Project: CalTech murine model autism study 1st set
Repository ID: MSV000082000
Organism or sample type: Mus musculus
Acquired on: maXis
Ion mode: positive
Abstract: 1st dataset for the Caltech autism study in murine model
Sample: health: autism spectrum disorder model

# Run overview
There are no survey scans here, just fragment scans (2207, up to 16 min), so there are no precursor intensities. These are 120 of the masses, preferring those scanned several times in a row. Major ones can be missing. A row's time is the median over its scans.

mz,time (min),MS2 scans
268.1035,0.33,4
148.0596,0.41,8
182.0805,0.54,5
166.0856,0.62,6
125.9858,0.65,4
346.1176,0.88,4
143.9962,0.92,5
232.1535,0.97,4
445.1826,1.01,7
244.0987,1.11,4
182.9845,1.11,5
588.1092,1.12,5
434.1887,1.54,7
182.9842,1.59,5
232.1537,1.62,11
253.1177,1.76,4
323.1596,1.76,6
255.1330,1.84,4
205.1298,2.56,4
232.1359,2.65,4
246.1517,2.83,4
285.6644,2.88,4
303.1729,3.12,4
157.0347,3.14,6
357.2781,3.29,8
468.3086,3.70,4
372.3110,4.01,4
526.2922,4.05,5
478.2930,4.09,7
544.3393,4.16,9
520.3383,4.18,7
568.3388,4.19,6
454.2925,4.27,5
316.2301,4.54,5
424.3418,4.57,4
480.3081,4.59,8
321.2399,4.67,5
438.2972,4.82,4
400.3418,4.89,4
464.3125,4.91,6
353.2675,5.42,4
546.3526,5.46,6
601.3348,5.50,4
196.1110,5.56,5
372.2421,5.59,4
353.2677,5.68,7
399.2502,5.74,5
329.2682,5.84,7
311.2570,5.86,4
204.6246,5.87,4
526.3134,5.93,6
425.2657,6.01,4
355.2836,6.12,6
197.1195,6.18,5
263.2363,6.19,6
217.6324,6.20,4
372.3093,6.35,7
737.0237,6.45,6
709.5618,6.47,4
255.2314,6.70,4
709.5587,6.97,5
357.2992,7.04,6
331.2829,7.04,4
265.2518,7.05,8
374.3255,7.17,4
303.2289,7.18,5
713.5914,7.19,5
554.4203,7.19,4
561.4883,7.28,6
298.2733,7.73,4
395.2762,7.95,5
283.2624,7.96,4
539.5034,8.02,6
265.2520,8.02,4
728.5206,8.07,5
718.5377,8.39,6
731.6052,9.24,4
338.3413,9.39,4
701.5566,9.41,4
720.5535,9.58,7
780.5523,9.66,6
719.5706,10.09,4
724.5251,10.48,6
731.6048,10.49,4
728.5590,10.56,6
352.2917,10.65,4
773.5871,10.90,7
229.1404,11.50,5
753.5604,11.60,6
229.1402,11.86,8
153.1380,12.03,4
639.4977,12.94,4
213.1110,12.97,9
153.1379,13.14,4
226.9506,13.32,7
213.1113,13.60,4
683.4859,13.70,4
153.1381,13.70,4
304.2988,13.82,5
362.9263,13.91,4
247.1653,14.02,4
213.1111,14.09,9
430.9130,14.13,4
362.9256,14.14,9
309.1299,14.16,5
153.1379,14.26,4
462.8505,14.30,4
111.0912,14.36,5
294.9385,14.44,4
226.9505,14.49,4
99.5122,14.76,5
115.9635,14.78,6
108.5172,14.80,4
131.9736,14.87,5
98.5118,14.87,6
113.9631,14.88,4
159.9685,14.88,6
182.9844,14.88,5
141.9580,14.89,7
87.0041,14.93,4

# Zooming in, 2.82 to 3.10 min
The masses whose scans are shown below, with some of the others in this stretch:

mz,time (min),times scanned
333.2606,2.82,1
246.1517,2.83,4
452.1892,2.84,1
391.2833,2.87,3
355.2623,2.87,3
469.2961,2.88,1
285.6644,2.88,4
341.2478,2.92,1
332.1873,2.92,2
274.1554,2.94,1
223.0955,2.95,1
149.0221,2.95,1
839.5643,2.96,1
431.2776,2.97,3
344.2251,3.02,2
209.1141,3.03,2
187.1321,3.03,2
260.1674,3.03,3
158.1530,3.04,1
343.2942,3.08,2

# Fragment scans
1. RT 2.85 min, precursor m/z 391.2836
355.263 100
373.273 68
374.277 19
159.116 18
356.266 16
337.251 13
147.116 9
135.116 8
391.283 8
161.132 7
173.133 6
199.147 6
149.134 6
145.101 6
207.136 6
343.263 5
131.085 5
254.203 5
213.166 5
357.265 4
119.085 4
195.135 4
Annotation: Ion formula C24H39O4+; adduct and structure open. Class: Steroids and steroid derivatives.
Fragment ions: 391.283 C24H39O4+ precursor; 373.273 C24H37O3+; 355.263 C24H35O2+; 343.263 C23H35O2+; 337.251 C24H33O+; 207.136 C13H19O2+; 199.147 C15H19+; 173.133 C13H17+; 161.132 C12H17+; 159.116 C12H15+; 147.116 C11H15+; 145.101 C11H13+; 135.116 C10H15+; 131.085 C10H11+; 119.085 C9H11+

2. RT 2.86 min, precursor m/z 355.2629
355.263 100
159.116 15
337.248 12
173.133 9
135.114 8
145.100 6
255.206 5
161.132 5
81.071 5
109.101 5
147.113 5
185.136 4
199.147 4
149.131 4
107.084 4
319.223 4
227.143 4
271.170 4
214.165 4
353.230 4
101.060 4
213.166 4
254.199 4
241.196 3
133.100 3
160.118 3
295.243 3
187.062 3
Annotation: Ion formula C24H35O2+; adduct and structure open. May be an in-source fragment.

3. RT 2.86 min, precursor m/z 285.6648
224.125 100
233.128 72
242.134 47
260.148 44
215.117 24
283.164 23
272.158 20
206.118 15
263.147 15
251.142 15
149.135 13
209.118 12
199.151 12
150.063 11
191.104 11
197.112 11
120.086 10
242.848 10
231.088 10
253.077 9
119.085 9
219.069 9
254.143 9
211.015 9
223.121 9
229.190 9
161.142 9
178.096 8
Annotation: Formula: undetermined. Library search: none.

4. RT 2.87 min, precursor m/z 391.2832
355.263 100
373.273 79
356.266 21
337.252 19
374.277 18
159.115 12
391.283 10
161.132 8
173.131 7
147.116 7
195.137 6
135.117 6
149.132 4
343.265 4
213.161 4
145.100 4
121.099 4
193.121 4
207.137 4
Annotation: Ion formula C24H39O4+; adduct and structure open. Class: Steroids and steroid derivatives.
Fragment ions: 391.283 C24H39O4+ precursor; 373.273 C24H37O3+; 355.263 C24H35O2+; 337.252 C24H33O+; 213.161 C16H21+; 207.137 C13H19O2+; 195.137 C12H19O2+; 193.121 C12H17O2+; 173.131 C13H17+; 161.132 C12H17+; 159.115 C12H15+; 149.132 C11H17+; 147.116 C11H15+; 145.100 C11H13+; 135.117 C10H15+

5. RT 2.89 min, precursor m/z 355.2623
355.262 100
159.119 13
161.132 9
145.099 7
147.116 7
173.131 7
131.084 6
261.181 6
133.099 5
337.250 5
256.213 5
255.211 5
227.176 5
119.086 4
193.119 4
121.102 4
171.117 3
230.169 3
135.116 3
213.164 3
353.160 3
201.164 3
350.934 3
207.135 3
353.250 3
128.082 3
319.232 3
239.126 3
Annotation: Ion formula C24H35O2+; adduct and structure open. May be an in-source fragment.

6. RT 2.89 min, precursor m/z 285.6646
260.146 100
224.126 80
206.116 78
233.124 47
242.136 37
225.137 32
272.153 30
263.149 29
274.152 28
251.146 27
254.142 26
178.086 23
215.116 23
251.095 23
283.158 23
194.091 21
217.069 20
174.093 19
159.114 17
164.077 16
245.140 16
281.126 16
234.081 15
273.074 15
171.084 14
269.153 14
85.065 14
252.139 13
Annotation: Low-mass fragments fit 85.065 C5H9O+. Formula: undetermined. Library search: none.

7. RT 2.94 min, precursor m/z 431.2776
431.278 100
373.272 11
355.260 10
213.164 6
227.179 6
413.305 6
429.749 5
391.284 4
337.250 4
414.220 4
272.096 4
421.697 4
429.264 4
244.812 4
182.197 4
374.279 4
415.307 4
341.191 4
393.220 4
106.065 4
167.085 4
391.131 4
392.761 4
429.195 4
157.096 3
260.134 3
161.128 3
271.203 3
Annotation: Low-mass fragments fit 106.065 C7H8N+. Candidate ion formulas, none certain: C26H39O5+ 0.14. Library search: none.

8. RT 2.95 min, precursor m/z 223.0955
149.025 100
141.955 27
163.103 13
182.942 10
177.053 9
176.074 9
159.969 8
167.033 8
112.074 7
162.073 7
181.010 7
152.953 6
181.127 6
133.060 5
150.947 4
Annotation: Ion formula probably C12H15O4+. Much of the strong signal is not assigned to this ion.

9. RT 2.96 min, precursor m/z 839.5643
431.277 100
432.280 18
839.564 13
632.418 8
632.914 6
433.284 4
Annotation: Ion formula C48H80NaO10+; adduct and structure open. Class: Steroids and steroid derivatives.

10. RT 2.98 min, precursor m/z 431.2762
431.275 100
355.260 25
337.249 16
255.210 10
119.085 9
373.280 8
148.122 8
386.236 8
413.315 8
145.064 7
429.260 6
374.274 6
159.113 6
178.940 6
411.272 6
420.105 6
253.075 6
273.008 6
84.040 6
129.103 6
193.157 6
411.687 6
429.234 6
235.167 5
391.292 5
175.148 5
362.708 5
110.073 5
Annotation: Low-mass fragments fit 129.103 C6H13N2O+, 119.085 C9H11+. Candidate ion formulas, none certain: C24H40NaO5+ 0.16. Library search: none.

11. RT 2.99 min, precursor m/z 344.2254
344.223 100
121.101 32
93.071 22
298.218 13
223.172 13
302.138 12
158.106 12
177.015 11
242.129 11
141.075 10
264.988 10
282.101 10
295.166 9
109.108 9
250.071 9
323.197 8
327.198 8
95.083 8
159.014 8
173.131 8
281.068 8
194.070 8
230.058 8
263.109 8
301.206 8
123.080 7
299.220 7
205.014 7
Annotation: Neutral losses: NH3 to 327.198, CH2O2 to 298.218. Low-mass fragments fit 121.101 C9H13+. Formula: undetermined. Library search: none.

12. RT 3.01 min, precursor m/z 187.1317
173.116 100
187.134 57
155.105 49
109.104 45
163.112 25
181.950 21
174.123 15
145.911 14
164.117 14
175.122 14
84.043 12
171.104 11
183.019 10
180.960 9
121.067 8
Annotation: Ion formula probably C10H19O3+. A better scan would help confirm this.

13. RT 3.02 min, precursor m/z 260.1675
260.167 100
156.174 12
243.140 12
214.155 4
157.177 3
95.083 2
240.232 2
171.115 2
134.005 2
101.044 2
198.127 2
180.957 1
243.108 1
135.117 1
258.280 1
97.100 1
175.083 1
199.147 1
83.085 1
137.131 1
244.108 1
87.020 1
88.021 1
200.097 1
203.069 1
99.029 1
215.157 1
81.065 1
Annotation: Neutral losses: NH3 to 243.140. Low-mass fragments fit 156.174 C10H22N+, 97.100 C7H13+, 83.085 C6H11+. Formula: undetermined. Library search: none.

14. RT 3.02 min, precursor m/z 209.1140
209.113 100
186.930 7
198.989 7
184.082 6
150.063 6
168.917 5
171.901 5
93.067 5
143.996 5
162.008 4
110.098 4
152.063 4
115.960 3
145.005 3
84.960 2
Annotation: Ion formula probably C10H18NaO3+. This ion alone may not settle the call.

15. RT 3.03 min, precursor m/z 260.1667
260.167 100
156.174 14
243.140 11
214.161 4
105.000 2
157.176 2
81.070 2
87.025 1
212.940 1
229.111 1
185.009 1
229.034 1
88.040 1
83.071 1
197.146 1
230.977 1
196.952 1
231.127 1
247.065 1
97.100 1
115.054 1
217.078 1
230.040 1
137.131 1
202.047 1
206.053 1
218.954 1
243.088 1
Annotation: Neutral losses: NH3 to 243.140, CH2O2 to 214.161. Candidate ion formulas, none certain: C13H26NO2S+ 0.91. Top candidate: [M+H]+ of C13H25NO2S. Assuming C13H26NO2S+: assigned ions: 243.140 C13H23O2S+, 214.161 C12H24NS+, 156.174 C10H22N+, 137.131 C10H17+, 115.054 C9H7+, 105.000 C3H5O2S+, 97.100 C7H13+, 87.025 C4H7S+, 81.070 C6H9+. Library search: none.

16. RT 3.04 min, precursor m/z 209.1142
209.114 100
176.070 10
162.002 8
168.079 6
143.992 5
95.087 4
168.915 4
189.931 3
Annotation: Ion formula probably C10H18NaO3+. This ion alone may not settle the call.

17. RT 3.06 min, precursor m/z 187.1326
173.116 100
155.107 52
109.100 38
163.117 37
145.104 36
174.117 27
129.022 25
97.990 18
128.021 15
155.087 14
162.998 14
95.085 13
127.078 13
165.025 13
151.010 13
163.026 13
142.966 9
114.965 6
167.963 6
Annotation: Ion C10H19O3+, likely [M+H]+ of C10H18O3; structure open. Much of the strong signal is not assigned to this ion.

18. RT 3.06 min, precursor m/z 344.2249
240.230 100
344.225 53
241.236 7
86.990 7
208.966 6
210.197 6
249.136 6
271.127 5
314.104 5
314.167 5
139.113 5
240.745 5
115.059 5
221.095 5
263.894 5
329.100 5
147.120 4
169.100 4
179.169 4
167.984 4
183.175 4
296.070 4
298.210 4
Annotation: Ion formula probably C14H34NO8+. The call may need more than this one scan.

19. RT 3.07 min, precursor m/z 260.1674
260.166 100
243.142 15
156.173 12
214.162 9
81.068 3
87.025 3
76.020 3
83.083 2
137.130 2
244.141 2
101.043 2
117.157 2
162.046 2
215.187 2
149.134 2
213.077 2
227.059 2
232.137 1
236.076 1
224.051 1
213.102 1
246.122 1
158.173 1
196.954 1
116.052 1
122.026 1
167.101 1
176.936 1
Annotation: Neutral losses: NH3 to 243.142, CH2O2 to 214.162. Formula: undetermined. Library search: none.

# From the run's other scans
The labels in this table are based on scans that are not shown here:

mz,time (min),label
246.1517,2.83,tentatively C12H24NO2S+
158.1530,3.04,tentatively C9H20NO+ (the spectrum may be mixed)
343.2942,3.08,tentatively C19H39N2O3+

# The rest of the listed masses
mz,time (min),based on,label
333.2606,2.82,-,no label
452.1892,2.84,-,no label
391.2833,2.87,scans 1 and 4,C24H39O4+
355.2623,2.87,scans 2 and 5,probably C24H35O2+
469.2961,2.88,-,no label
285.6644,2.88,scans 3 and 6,no label
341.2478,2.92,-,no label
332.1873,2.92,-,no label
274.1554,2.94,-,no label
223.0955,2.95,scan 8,tentatively C12H15O4+ (the spectrum may be mixed)
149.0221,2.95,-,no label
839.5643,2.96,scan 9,C48H80NaO10+
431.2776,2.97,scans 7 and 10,no label
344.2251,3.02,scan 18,tentatively C14H34NO8+
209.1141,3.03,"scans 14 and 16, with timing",probably [M+Na]+ of the molecule that gives 187.1321 (C10H18O3)
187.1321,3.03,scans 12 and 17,probably C10H18O3 [M+H]+ (the spectrum may be mixed)
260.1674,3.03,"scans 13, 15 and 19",no label

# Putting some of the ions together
- At 3.03 min, 2 masses probably come from one molecule, C10H18O3: 187.1321 [M+H]+ and 209.1141 [M+Na]+.